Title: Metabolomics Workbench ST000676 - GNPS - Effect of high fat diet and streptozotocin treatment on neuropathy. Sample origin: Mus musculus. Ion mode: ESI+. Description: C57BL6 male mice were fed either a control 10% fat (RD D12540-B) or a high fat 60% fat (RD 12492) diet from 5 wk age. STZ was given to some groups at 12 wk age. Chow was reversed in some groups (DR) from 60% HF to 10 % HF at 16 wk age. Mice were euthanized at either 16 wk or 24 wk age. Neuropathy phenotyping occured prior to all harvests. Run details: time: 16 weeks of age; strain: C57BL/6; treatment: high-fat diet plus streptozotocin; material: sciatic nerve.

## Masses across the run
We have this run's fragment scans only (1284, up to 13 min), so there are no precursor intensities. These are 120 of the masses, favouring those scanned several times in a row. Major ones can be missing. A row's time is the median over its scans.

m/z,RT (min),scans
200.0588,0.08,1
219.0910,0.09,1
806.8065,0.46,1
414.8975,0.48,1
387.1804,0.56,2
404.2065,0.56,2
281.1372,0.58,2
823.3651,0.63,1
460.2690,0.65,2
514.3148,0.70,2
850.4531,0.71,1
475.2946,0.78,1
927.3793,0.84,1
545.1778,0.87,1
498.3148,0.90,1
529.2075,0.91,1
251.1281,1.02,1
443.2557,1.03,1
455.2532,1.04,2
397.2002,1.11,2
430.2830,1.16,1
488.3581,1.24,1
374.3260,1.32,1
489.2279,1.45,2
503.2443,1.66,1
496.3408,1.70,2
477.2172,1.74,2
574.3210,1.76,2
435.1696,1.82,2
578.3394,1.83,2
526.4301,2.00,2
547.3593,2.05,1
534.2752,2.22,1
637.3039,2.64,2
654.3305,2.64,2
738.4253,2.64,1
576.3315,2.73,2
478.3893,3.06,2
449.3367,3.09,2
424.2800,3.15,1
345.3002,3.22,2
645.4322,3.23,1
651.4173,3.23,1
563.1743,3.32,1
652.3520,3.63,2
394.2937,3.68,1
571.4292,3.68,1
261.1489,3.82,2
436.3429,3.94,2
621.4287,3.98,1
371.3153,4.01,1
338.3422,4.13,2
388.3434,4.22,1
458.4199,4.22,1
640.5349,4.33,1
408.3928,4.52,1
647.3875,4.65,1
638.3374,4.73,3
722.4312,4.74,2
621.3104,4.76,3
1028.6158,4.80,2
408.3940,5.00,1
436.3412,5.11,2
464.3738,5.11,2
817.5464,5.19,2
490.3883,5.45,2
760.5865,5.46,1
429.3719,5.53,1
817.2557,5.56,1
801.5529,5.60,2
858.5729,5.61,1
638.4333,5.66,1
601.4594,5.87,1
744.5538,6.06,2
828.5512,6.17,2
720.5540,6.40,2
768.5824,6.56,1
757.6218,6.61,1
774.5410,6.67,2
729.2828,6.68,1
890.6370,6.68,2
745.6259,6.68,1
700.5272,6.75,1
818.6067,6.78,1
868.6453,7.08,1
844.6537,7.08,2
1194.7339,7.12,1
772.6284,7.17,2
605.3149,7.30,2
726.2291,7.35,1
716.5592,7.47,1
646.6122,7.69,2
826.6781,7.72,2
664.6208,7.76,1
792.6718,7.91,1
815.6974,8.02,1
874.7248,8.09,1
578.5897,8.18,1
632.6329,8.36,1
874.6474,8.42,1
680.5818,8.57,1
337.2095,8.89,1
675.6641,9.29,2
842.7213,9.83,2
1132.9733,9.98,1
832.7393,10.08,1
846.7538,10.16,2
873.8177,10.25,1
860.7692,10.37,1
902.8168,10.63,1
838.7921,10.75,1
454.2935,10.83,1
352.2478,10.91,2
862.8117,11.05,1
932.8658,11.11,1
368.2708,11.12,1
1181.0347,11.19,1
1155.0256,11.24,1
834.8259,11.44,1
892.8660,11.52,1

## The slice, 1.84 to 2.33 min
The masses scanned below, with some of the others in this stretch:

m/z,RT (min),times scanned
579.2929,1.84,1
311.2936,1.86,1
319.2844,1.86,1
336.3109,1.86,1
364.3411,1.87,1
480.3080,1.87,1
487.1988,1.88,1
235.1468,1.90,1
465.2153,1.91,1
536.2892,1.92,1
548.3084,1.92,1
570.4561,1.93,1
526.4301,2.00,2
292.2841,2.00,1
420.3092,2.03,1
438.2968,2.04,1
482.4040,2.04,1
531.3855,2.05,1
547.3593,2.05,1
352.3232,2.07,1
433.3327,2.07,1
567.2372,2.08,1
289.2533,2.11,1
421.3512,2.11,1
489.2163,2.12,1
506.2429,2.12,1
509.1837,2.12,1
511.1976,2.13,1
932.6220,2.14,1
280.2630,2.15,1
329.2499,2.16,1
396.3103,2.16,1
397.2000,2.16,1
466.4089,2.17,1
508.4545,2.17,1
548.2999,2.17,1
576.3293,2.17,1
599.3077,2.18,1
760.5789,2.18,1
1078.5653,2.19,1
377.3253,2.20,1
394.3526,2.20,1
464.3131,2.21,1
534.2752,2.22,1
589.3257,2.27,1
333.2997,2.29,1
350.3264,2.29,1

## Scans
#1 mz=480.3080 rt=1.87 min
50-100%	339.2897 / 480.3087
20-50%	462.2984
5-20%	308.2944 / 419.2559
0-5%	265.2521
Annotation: [M+H]+ of LPE 18:1, C23H46NO7P (rule-based lipid annotation).
Peak formulas, by exact mass: 308.2944 C20H38NO+; 339.2897 C21H39O3+; 419.2559 C21H40O6P+ (loss of C2H7NO); 462.2984 C23H45NO6P+ (loss of H2O); 480.3087 C23H47NO7P+ precursor

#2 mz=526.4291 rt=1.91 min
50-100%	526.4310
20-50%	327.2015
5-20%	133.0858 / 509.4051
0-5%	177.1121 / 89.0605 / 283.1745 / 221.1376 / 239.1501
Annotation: Likely formula C27H56O8 ([M+NH4]+, ion C27H60NO8+). Estimated probability 0.92. Likely class: Organooxygen compounds.
Peak formulas, by exact mass: 283.1745 C12H27O7+; 327.2015 C14H31O8+; 509.4051 C27H57O8+ (loss of NH3); 526.4310 C27H60NO8+ precursor

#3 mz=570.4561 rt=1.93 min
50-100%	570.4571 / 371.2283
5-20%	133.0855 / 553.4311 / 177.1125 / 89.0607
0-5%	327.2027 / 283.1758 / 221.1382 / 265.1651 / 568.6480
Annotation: Likely formula C29H60O9 ([M+NH4]+, ion C29H64NO9+). Estimated probability 0.96. Likely class: Organooxygen compounds.
Possible structures for C29H60O9 [M+NH4]+ (probability): CCCCCCCCCCCC(C)OCCOCCOCCOCCOCCOCCOCCOCCO (0.23); CCCCCCCCCCCCCOCCOCCOCCOCCOCCOCCOCCOCCO (0.06); CCCCCCC(CCCCCC)OCCOCCOCCOCCOCCOCCOCCOCCO (in silico) (0.03); none of these (0.68)
Peak formulas, by exact mass: 89.0607 C4H9O2+; 133.0855 C6H13O3+; 177.1125 C8H17O4+; 283.1758 C12H27O7+; 327.2027 C14H31O8+; 371.2283 C16H35O9+; 553.4311 C29H61O9+ (loss of NH3); 570.4571 C29H64NO9+ precursor

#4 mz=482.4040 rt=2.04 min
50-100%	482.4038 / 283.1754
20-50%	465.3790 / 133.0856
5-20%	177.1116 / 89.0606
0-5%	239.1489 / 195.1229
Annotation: Likely formula C25H52O7 ([M+NH4]+, ion C25H56NO7+). Estimated probability 0.94. Likely class: Organooxygen compounds.
Possible structures for C25H52O7 [M+NH4]+ (probability): CCCCCCCCCCCCCOCCOCCOCCOCCOCCOCCO (0.22); CCCCCCCCCCCC(C)OCCOCCOCCOCCOCCOCCO (in silico) (0.10); none of these (0.68)
Peak formulas, by exact mass: 239.1489 C10H23O6+; 283.1754 C12H27O7+; 465.3790 C25H53O7+ (loss of NH3); 482.4038 C25H56NO7+ precursor

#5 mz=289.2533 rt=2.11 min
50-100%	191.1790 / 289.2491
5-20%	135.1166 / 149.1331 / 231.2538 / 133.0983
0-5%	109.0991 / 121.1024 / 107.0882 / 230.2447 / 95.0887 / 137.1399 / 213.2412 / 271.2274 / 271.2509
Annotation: Formula candidates: C20H33O+ 0.69. If C20H33O+: fragment formulas: 191.1790 C14H23+, 149.1331 C11H17+, 135.1166 C10H15+.

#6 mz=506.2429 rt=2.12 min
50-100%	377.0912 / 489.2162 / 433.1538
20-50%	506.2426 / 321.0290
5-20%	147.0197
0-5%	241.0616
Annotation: Likely formula C23H38O7P2 ([M+NH4]+, ion C23H42NO7P2+). Estimated probability 0.81.
Possible structures for C23H38O7P2 [M+NH4]+ (probability): CC(C)(C)c1cc(C(C)(C)C)c(OP2OCC3(CO2)COP(=O)(O)OC3)c(C(C)(C)C)c1 (in silico) (0.18); none of these (0.82)
Peak formulas, by exact mass: 147.0197 C5H8O3P+; 321.0290 C11H15O7P2+; 377.0912 C15H23O7P2+; 433.1538 C19H31O7P2+ (loss of C4H11N); 489.2162 C23H39O7P2+ (loss of NH3); 506.2426 C23H42NO7P2+ precursor

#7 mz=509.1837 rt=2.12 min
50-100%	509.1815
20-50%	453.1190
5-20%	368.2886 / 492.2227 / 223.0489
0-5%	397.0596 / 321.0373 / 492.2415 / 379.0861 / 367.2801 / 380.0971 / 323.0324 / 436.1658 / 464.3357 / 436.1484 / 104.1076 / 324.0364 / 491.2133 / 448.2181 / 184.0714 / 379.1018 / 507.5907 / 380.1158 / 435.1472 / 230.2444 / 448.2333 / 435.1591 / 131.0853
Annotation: Precursor loses C4H8 to 453.1190. Small ions: 131.0853 C10H11+, 104.1076 C5H14NO+.

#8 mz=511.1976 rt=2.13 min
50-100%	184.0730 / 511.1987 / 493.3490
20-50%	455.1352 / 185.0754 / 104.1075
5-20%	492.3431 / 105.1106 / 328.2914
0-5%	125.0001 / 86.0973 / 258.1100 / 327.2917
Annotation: Elutes with scan 6, and the two masses fit one molecule, C23H38O7P2, as [M+NH4]+ there and [M+Na]+ here. Without that clue: Precursor loses C4H8 to 455.1352. Small ions: 104.1075 C5H14NO+. Often a marker: 104.1075 (choline); isomers are possible.

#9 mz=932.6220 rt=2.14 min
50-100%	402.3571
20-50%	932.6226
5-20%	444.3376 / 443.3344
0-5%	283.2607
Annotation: Ion formula probably C49H91NO13P+. Estimated probability 0.78.
Peak formulas, by exact mass: 402.3571 C23H48NO4+; 443.3344 C25H47O6+; 932.6226 C49H91NO13P+ precursor

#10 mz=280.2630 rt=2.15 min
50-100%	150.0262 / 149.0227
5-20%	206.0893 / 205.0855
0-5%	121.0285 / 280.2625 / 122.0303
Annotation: Ion formula probably C18H34NO+. This ion alone may not settle the call. Much of the strong signal is not assigned to this ion.

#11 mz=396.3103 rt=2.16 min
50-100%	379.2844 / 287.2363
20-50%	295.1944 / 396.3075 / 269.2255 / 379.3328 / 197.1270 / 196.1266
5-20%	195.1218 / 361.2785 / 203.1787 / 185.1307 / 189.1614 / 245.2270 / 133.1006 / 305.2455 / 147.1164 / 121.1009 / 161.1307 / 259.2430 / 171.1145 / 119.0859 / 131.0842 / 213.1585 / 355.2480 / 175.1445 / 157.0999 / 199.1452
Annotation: Tentatively the lipid MG 20:4 (C23H38O4, [M+NH4]+). Estimated probability 0.63.
Peak formulas, by exact mass: 119.0859 C9H11+; 121.1009 C9H13+; 133.1006 C10H13+; 147.1164 C11H15+; 157.0999 C12H13+; 203.1787 C15H23+; 245.2270 C18H29+; 259.2430 C19H31+; 269.2255 C20H29+; 287.2363 C20H31O+; 305.2455 C20H33O2+ (loss of C3H9NO2); 379.2844 C23H39O4+ (loss of NH3); 396.3075 C23H42NO4+ precursor

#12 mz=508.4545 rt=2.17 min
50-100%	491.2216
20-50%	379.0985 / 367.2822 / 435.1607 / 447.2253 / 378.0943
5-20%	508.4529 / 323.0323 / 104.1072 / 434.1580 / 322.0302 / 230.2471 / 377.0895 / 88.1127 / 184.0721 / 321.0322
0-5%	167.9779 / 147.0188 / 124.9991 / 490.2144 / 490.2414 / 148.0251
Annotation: Small ions: 104.1072 C5H14NO+, 88.1127 C5H14N+.

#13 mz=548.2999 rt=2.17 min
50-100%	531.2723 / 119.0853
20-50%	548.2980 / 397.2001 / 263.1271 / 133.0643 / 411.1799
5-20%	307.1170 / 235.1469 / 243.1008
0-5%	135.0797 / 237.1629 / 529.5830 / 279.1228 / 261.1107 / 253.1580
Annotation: Likely formula C33H38O6 ([M+NH4]+, ion C33H42NO6+). Estimated probability 0.89.
Peak formulas, by exact mass: 119.0853 C9H11+; 133.0643 C9H9O+; 235.1469 C18H19+; 243.1008 C15H15O3+; 263.1271 C15H19O4+; 307.1170 C16H19O6+; 397.2001 C24H29O5+; 411.1799 C24H27O6+; 531.2723 C33H39O6+ (loss of NH3); 548.2980 C33H42NO6+ precursor

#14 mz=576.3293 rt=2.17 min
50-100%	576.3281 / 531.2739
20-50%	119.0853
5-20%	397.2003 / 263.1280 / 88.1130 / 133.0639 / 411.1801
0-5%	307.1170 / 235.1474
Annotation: Small ions: 119.0853 C9H11+, 88.1130 C5H14N+.

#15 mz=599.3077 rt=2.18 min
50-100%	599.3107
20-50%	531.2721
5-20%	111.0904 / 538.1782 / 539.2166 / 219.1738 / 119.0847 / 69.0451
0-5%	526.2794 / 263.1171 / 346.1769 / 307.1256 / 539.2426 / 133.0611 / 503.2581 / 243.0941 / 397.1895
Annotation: Small ions: 119.0847 C9H11+, 69.0451 C3H5N2+.

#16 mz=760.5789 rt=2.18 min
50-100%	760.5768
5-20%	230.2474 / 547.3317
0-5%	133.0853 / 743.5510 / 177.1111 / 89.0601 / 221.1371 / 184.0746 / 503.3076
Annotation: Composition C38H82NO13+; not identified further. Estimated probability 0.96.
Peak formulas, by exact mass: 89.0601 C4H9O2+; 133.0853 C6H13O3+; 177.1111 C8H17O4+; 230.2474 C14H32NO+; 547.3317 C24H51O13+; 743.5510 C38H79O13+ (loss of NH3); 760.5768 C38H82NO13+ precursor

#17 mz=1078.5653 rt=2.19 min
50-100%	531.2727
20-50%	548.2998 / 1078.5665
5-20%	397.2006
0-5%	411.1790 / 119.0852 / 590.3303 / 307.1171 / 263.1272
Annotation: Appears at about the same time as scan 13, and together they fit one molecule, C33H38O6, as [M+NH4]+ there and [2M+NH4]+ here. The ion is then C66H80NO12+.

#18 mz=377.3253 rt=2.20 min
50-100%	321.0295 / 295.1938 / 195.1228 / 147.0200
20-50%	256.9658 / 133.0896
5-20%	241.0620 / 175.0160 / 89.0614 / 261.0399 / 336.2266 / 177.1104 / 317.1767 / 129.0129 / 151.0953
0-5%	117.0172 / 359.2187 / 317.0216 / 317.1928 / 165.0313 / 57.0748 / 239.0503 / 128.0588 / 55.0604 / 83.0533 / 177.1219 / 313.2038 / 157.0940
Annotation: Ion formula probably C21H45O5+.

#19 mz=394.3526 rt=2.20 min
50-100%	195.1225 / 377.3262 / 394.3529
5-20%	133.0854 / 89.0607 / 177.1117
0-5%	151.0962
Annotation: Likely formula C21H44O5 ([M+NH4]+, ion C21H48NO5+). Estimated probability 0.95. Likely class: Organooxygen compounds.
Possible structures for C21H44O5 [M+NH4]+ (probability): 2-[2-[2-(2-tridecoxyethoxy)ethoxy]ethoxy]ethanol, CCCCCCCCCCCCCOCCOCCOCCOCCO (0.26); 2-[2-[2-[2-(11-methyldodecoxy)ethoxy]ethoxy]ethoxy]ethanol, CC(C)CCCCCCCCCCOCCOCCOCCOCCO (0.03); none of these (0.71)
Peak formulas, by exact mass: 151.0962 C6H15O4+; 195.1225 C8H19O5+; 377.3262 C21H45O5+ (loss of NH3); 394.3529 C21H48NO5+ precursor

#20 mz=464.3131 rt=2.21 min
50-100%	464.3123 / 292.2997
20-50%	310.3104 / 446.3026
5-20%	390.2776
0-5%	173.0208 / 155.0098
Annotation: [M+H]+ of LPE O-18:2, C23H46NO6P. Estimated probability 0.95.
Peak formulas, by exact mass: 292.2997 C20H38N+; 310.3104 C20H40NO+; 390.2776 C20H41NO4P+ (loss of C3H6O2); 446.3026 C23H45NO5P+ (loss of H2O); 464.3123 C23H47NO6P+ precursor

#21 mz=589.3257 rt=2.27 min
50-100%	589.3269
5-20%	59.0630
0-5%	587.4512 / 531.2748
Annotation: Ion formula probably C35H45N2O6+. This ion alone may not settle the call.

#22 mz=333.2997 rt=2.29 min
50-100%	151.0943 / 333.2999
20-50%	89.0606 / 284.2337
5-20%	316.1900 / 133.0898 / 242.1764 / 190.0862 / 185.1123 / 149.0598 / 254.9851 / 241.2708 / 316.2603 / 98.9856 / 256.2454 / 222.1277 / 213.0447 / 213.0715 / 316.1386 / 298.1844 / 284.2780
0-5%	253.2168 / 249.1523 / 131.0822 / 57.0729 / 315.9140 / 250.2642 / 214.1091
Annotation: Ion formula probably C19H41O4+.

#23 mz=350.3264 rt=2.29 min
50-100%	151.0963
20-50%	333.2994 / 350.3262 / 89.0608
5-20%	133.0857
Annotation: Tentatively 2-[2-(2-tridecoxyethoxy)ethoxy]ethanol, CCCCCCCCCCCCCOCCOCCOCCO or a related isomer (C19H40O4, [M+NH4]+). Estimated probability 0.51. Likely class: Organooxygen compounds.
Peak formulas, by exact mass: 151.0963 C6H15O4+; 333.2994 C19H41O4+ (loss of NH3); 350.3262 C19H44NO4+ precursor

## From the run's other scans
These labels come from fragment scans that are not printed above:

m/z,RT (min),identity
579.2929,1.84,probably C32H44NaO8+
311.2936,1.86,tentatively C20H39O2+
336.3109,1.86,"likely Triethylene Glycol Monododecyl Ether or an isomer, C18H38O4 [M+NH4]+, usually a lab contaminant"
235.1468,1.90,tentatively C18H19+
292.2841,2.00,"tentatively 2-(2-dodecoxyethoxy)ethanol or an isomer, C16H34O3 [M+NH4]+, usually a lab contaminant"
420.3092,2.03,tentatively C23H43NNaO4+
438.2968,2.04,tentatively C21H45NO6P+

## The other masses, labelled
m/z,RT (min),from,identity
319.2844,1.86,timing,"probably [M+H]+ of the molecule that gives 336.3109 (likely Triethylene Glycol Monododecyl Ether or an isomer), usually a lab contaminant"
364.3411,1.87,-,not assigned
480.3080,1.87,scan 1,"LPE 18:1, C23H46NO7P [M+H]+"
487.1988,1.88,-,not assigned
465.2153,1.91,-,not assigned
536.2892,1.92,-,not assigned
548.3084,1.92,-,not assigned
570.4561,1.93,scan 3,probably C29H60O9 [M+NH4]+
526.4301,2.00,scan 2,probably C27H56O8 [M+NH4]+
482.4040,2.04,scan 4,probably C25H52O7 [M+NH4]+
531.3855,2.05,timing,probably [M+Na]+ of the molecule that gives 526.4301 (C27H56O8)
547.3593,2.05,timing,probably [M+K]+ of the molecule that gives 526.4301 (C27H56O8)
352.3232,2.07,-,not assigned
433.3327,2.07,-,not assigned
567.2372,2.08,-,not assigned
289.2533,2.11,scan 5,not assigned
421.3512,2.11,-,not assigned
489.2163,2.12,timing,probably [M+H]+ of the molecule that gives 506.2429 (C23H38O7P2)
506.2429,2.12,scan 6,probably C23H38O7P2 [M+NH4]+
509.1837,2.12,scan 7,not assigned
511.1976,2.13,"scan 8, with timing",probably [M+Na]+ of the molecule that gives 506.2429 (C23H38O7P2)
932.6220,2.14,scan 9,tentatively C49H91NO13P+
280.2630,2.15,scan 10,tentatively C18H34NO+ (the spectrum may be mixed)
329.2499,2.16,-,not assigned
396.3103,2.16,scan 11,"tentatively MG 20:4, C23H38O4 [M+NH4]+"
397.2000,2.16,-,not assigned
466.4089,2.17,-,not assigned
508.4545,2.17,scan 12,not assigned
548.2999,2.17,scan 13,probably C33H38O6 [M+NH4]+
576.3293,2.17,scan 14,not assigned
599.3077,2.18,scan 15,not assigned
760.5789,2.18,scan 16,C38H82NO13+
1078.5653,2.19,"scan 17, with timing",probably [2M+NH4]+ of the molecule that gives 548.2999 (C33H38O6)
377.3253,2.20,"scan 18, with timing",probably [M+H]+ of the molecule that gives 394.3526 (C21H44O5)
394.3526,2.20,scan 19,probably C21H44O5 [M+NH4]+
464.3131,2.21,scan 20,"LPE O-18:2, C23H46NO6P [M+H]+"
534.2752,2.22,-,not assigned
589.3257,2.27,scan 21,tentatively C35H45N2O6+
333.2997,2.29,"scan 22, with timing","probably [M+H]+ of the molecule that gives 350.3264 (tentatively 2-[2-(2-tridecoxyethoxy)ethoxy]ethanol or an isomer), usually a lab contaminant"
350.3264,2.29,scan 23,"tentatively 2-[2-(2-tridecoxyethoxy)ethoxy]ethanol or an isomer, C19H40O4 [M+NH4]+, usually a lab contaminant"

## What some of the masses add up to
- At 1.86 min, 2 masses probably come from one molecule, likely Triethylene Glycol Monododecyl Ether or an isomer (C18H38O4), usually a lab contaminant: 336.3109 [M+NH4]+ and 319.2844 [M+H]+.
- At 2.00 min, 3 masses probably come from one molecule, C27H56O8: 526.4301 [M+NH4]+, 531.3855 [M+Na]+ and 547.3593 [M+K]+.
- At 2.12 min, 3 masses probably come from one molecule, C23H38O7P2: 506.2429 [M+NH4]+, 489.2163 [M+H]+ and 511.1976 [M+Na]+.
- At 2.17 min, 2 masses probably come from one molecule, C33H38O6: 548.2999 [M+NH4]+ and 1078.5653 [2M+NH4]+.
- At 2.20 min, 2 masses probably come from one molecule, C21H44O5: 394.3526 [M+NH4]+ and 377.3253 [M+H]+.
- At 2.29 min, 2 masses probably come from one molecule, tentatively 2-[2-(2-tridecoxyethoxy)ethoxy]ethanol or an isomer (C19H40O4), usually a lab contaminant: 350.3264 [M+NH4]+ and 333.2997 [M+H]+.